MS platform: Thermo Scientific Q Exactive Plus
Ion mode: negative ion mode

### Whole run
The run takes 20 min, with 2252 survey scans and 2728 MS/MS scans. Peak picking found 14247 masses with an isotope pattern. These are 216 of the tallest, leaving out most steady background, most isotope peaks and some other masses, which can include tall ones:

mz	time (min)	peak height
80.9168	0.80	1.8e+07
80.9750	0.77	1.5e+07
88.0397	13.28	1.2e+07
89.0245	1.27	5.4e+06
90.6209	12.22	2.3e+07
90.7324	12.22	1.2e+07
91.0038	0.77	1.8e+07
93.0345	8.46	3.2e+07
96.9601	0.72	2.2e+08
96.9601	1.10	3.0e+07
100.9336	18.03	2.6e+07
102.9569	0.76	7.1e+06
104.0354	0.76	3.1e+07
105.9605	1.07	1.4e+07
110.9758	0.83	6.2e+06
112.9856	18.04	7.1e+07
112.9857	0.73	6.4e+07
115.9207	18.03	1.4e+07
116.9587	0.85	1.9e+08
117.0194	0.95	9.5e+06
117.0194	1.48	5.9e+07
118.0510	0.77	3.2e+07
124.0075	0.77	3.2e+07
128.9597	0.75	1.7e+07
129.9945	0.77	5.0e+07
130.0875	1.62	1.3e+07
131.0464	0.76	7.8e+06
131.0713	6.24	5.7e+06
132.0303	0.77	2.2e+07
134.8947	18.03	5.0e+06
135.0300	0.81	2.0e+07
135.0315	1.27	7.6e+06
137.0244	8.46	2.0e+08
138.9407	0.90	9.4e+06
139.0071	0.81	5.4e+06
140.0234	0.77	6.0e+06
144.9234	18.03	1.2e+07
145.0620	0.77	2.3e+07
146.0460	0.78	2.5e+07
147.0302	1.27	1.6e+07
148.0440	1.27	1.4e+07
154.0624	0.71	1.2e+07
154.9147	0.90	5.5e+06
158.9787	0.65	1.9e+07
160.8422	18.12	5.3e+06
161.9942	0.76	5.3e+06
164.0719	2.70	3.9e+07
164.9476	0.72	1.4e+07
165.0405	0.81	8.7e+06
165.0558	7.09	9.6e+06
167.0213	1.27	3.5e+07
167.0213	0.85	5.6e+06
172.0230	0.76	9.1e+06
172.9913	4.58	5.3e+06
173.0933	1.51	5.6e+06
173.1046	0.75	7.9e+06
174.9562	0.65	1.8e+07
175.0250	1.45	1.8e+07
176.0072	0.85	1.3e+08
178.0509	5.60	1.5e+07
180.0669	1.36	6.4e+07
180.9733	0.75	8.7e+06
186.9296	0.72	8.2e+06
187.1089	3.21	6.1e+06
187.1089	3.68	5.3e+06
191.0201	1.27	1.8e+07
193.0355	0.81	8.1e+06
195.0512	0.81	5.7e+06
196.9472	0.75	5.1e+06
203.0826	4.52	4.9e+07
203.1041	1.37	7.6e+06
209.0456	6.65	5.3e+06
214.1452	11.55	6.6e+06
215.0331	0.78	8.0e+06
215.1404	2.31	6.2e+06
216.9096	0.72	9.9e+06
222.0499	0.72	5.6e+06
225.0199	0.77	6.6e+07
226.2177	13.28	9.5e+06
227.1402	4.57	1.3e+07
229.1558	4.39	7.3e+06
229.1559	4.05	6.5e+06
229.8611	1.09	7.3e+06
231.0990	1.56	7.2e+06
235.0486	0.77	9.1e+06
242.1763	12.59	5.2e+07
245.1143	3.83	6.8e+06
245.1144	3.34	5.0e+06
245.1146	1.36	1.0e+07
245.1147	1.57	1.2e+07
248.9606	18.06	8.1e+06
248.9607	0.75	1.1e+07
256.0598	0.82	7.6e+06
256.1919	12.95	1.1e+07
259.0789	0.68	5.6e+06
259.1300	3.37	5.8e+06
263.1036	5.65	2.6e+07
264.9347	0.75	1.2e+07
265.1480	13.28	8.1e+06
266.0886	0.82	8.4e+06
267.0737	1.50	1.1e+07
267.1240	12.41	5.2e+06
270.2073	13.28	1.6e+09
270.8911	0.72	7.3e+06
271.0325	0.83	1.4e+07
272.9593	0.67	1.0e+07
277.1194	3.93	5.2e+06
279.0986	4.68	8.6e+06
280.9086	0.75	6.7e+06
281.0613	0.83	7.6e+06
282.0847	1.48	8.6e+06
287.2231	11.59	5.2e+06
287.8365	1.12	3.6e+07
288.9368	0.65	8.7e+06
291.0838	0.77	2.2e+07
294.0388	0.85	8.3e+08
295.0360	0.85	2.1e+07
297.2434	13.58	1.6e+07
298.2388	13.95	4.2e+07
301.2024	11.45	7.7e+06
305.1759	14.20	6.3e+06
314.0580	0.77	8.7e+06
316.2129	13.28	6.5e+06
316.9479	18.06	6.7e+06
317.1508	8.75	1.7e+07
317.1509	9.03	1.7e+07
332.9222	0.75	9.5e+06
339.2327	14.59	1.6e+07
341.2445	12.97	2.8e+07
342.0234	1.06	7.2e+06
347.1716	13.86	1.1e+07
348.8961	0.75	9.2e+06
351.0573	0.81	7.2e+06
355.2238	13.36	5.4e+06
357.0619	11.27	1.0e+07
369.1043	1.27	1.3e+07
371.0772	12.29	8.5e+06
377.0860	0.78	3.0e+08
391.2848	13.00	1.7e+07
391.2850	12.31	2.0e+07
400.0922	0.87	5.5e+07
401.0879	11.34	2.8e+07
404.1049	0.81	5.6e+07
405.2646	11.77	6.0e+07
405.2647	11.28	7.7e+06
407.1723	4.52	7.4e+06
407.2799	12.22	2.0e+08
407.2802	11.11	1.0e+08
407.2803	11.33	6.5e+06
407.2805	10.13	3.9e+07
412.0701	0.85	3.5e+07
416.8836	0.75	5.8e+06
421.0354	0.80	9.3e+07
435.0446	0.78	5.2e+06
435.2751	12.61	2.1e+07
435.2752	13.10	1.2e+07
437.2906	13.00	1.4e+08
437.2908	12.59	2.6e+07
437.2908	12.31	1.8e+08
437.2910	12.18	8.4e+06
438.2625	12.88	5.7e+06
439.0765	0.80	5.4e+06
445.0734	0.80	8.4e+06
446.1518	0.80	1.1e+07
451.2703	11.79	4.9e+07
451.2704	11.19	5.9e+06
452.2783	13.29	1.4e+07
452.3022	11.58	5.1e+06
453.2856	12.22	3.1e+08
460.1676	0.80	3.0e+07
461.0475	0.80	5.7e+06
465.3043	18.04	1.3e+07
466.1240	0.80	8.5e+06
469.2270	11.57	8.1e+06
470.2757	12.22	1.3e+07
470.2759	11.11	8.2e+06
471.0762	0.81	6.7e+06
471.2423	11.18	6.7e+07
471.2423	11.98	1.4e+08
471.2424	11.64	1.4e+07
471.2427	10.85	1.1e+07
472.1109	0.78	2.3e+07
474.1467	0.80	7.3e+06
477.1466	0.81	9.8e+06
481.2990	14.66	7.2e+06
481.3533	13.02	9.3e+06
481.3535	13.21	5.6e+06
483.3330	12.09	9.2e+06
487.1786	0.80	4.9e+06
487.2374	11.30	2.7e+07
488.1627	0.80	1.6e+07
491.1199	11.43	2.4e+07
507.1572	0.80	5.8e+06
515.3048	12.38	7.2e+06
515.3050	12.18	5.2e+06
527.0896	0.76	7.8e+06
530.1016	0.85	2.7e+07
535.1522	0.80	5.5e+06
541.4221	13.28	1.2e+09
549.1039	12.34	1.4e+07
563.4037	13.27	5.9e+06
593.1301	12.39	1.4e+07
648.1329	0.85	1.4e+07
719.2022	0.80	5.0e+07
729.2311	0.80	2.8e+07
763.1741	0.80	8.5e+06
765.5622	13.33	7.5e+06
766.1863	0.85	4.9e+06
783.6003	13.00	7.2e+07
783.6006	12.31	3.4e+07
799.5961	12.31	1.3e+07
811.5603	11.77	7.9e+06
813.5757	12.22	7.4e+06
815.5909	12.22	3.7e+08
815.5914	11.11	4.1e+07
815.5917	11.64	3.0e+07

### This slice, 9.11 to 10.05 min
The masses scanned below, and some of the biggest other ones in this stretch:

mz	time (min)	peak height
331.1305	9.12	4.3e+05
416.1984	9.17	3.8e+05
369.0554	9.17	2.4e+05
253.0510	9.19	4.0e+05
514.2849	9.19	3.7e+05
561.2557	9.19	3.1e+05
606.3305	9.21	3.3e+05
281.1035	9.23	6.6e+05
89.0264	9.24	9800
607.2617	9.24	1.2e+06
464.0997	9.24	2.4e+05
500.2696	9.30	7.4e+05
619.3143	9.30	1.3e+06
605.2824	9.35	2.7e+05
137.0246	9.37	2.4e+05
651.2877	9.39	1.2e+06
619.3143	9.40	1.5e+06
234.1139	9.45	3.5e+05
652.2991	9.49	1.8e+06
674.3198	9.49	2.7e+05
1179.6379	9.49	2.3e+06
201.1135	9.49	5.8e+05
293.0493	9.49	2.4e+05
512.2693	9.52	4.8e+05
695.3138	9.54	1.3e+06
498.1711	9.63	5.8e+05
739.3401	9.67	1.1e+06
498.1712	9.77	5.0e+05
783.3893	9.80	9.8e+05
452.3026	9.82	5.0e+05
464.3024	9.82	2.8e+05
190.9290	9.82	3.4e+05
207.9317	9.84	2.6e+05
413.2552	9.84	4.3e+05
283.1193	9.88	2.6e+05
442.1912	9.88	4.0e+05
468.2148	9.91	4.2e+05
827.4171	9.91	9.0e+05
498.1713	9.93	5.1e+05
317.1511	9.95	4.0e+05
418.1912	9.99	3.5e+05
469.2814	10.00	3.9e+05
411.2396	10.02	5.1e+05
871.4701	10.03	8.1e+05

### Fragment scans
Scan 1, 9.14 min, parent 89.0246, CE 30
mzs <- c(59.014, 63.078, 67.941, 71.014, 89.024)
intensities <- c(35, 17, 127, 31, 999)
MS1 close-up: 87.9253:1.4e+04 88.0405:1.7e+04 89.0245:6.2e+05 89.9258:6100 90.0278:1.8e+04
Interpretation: Ion formula C3H5O3-; adduct and structure open.

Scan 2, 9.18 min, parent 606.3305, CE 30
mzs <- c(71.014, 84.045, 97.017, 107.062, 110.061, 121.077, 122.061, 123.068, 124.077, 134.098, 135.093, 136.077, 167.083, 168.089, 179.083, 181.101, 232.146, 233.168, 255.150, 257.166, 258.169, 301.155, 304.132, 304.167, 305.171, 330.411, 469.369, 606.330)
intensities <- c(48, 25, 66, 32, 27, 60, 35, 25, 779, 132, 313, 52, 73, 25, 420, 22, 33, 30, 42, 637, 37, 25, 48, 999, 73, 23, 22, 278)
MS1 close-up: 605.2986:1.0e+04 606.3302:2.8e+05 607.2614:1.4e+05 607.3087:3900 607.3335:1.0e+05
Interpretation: Tentative composition C33H44N5O6-. Confidence 0.57.
Fragment ions:
  606.330 C33H44N5O6- precursor
  304.167 C16H22N3O3-
  257.166 C16H21N2O-
  255.150 C16H19N2O-
  179.083 C9H11N2O2-
  167.083 C8H11N2O2-
  136.077 C8H10NO-
  135.093 C8H11N2-
  134.098 C9H12N-
  124.077 C7H10NO-
  121.077 C7H9N2-
  71.014 C3H3O2-

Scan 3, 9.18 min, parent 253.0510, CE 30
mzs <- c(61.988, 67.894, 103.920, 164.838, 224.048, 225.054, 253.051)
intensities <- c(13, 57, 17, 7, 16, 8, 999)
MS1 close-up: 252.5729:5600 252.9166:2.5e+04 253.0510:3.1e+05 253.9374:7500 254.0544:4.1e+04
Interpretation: Tentative composition C15H9O4-.

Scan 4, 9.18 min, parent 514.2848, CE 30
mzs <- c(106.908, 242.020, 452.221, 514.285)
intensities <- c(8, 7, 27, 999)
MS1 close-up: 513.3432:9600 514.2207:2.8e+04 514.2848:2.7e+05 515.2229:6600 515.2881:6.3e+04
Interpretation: Tentative composition C26H44NO7S-. This scan alone may not settle the call.

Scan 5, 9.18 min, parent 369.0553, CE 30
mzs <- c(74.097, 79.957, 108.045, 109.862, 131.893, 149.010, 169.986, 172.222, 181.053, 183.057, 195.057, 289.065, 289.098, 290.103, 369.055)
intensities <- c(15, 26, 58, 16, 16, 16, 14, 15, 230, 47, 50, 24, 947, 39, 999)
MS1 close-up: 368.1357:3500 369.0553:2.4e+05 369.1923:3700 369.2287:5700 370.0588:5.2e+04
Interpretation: Ion C18H13N2O5S-, likely [M-H]- of C18H14N2O5S; structure open. Confidence 0.95.
Fragment ions:
  369.055 C18H13N2O5S- precursor
  289.098 C18H13N2O2- (SO3 lost)
  195.057 C12H7N2O-
  108.045 C6H6NO-

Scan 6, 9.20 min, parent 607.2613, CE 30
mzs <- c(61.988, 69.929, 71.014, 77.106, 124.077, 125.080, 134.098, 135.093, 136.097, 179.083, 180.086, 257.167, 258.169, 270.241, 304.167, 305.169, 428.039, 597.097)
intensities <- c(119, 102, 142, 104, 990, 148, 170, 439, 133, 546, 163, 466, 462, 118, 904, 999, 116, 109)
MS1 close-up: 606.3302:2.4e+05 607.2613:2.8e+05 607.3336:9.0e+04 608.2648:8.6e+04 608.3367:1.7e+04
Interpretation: Unknown.

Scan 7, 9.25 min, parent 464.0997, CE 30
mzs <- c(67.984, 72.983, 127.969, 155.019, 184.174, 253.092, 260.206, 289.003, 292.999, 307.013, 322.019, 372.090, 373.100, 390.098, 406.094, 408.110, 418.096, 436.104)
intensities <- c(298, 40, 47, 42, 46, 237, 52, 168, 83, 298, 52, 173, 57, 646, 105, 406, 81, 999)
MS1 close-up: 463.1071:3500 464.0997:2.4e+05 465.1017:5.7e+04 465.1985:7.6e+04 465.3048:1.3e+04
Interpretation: Precursor loses CO to 436.104, C2H2O3 to 390.098.

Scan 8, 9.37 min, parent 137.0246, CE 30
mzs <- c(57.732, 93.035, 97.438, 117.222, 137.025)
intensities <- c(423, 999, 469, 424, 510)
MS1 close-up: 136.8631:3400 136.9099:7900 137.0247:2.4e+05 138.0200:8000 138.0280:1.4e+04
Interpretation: Tentative composition C7H5O3-. May be an in-source fragment.

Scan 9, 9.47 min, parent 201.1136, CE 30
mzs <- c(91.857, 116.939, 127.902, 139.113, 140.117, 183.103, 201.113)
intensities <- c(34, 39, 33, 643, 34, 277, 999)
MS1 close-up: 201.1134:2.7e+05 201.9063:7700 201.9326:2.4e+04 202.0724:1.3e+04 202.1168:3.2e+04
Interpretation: Ion formula C10H17O4-; adduct and structure open. Confidence 1.00.
Fragment ions:
  201.113 C10H17O4- precursor
  183.103 C10H15O3- (H2O lost)
  139.113 C9H15O- (CH2O3 lost)

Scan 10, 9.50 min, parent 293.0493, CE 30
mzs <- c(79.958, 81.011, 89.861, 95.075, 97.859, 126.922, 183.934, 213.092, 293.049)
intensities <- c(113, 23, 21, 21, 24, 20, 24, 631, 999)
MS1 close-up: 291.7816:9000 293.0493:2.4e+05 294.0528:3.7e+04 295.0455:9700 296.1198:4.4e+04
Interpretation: Ion C14H13O5S-, likely [M-H]- of C14H14O5S; structure open. Confidence 0.86.
Fragment ions:
  293.049 C14H13O5S- precursor
  213.092 C14H13O2- (SO3 lost)
Possible structures for C14H14O5S [M-H]- (probability):
  [6-(3-oxobutyl)naphthalen-2-yl] hydrogen sulfate, CC(=O)CCc1ccc2cc(OS(=O)(=O)O)ccc2c1 14%
  not listed 86%

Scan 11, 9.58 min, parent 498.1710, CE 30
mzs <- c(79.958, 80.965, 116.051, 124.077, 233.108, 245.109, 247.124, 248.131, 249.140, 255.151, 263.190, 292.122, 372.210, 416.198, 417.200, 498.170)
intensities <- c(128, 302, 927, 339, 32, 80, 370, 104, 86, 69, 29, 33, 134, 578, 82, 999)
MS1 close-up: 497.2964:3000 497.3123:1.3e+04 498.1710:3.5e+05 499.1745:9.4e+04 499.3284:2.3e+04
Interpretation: No annotation.

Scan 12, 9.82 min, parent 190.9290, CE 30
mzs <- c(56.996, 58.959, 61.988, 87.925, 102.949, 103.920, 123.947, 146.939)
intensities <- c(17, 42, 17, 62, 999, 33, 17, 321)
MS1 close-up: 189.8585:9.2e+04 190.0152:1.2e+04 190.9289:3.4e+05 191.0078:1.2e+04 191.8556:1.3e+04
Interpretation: Likely inorganic or metal-containing ion. Confidence 0.80.

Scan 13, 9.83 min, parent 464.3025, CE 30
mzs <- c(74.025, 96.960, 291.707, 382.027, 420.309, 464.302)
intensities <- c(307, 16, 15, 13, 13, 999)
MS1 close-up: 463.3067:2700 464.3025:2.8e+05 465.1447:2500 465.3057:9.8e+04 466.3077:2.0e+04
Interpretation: glycocholic acid, CC(CCC(=O)NCC(=O)O)C1CCC2C3C(O)CC4CC(O)CCC4(C)C3CC(O)C12C or a close isomer (C26H43NO6, [M-H]-). Confidence 0.95.
Fragment ions:
  464.302 C26H42NO6- precursor
  74.025 C2H4NO2-
Possible structures for C26H43NO6 [M-H]- (probability):
  glycocholic acid, CC(CCC(=O)NCC(=O)O)C1CCC2C3C(O)CC4CC(O)CCC4(C)C3CC(O)C12C 26%
  glycohyocholic acid, CC(CCC(=O)NCC(=O)O)C1CCC2C3C(O)C(O)C4CC(O)CCC4(C)C3CCC12C 17%
  CC(CCC(=O)NCC(=O)O)C1CCC2C3CC(O)C4CC(O)CCC4(C)C3CC(O)C12C 11%
  CC(CCC(=O)NCC(=O)O)C1CCC2C3(O)CCC4CC(O)CCC4(C)C3CC(O)C12C 9%
  not listed 37%

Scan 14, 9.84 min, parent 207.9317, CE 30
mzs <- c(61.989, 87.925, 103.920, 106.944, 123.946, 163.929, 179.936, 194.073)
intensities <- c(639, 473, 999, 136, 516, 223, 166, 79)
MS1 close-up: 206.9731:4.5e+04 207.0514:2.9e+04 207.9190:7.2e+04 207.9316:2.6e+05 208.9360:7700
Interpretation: Likely inorganic or metal-containing ion. Confidence 0.80.

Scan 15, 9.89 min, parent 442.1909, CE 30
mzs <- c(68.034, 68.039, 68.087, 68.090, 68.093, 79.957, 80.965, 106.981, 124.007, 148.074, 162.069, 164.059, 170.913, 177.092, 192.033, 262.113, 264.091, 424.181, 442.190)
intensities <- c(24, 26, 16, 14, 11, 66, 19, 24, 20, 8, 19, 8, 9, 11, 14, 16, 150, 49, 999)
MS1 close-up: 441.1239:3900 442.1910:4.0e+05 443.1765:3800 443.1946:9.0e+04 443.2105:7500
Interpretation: Ion C21H32NO7S-, likely [M-H]- of C21H33NO7S; structure open. Confidence 0.95.
Fragment ions:
  442.190 C21H32NO7S- precursor
  424.181 C21H30NO6S- (H2O lost)
  264.091 C10H18NO5S-
  262.113 C11H20NO4S-
  192.033 C6H10NO4S-
  177.092 C11H13O2-
  162.069 C10H10O2-•
  124.007 C2H6NO3S-
  106.981 C2H3O3S-
  80.965 HO3S-

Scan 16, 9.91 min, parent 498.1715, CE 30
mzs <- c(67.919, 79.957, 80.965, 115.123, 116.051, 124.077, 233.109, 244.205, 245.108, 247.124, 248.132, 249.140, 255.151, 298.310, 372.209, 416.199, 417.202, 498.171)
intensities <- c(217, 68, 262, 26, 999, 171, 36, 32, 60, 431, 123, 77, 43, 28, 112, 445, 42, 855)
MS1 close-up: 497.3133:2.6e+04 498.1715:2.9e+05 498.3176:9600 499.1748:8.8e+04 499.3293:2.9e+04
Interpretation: Candidate ion formulas, none certain: C25H28N3O6S-, score 0.29.

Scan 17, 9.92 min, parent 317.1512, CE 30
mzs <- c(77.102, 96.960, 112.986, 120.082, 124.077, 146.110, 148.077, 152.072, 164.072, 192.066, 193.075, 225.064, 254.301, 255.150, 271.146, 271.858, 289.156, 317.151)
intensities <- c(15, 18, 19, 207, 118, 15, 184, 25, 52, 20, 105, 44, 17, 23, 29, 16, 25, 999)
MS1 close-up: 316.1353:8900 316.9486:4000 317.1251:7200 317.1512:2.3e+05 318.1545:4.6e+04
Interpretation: Tentative composition C17H21N2O4-. Confidence 0.90.
Fragment ions:
  317.151 C17H21N2O4- precursor
  289.156 C16H21N2O3- (CO lost)
  255.150 C16H19N2O- (CH2O3 lost)
  193.075 C10H11NO3-•
  192.066 C10H10NO3-
  164.072 C9H10NO2-
  152.072 C8H10NO2-
  148.077 C9H10NO-
  124.077 C7H10NO-
  120.082 C8H10N-

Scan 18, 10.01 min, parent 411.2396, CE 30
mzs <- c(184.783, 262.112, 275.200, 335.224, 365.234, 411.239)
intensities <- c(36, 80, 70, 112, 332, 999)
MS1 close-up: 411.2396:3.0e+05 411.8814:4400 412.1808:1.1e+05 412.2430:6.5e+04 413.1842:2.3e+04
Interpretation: Ion formula C22H35O7-; adduct and structure open. Confidence 1.00.
Fragment ions:
  411.239 C22H35O7- precursor
  365.234 C21H33O5- (CH2O2 lost)

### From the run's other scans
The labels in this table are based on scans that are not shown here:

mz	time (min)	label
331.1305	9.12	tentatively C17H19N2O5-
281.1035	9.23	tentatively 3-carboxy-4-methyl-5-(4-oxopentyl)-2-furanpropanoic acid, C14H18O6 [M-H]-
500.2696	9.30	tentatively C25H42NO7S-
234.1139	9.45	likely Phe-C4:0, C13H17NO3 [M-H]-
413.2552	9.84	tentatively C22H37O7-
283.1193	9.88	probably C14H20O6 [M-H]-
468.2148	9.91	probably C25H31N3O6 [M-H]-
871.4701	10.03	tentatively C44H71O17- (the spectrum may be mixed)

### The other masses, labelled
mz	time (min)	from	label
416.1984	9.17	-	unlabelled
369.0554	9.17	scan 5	probably C18H14N2O5S [M-H]-
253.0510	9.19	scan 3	tentatively C15H9O4-
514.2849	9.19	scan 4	tentatively C26H44NO7S-
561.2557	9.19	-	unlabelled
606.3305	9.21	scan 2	tentatively C33H44N5O6-
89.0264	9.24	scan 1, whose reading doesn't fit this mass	unlabelled
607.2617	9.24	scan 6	unlabelled
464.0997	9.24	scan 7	unlabelled
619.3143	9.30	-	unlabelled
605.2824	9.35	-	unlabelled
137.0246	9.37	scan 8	tentatively C7H5O3-
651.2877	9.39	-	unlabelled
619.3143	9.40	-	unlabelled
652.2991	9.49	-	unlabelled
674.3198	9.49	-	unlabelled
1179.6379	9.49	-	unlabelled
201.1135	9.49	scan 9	C10H17O4-
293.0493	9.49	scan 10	probably C14H14O5S [M-H]-
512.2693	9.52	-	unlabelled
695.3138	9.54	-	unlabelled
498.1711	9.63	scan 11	unlabelled
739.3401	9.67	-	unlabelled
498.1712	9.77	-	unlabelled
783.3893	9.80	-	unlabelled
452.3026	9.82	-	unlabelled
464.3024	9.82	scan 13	glycocholic acid or an isomer, C26H43NO6 [M-H]-
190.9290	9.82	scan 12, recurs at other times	probably an inorganic or metal-containing ion (perhaps background, or a peak's tail)
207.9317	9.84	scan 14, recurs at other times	probably an inorganic or metal-containing ion (perhaps background, or a peak's tail)
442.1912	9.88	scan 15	probably C21H33NO7S [M-H]-
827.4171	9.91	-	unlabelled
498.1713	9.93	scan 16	unlabelled
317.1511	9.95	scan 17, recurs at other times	tentatively C17H21N2O4- (perhaps background, or a peak's tail)
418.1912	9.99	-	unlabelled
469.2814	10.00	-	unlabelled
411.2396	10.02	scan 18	C22H35O7-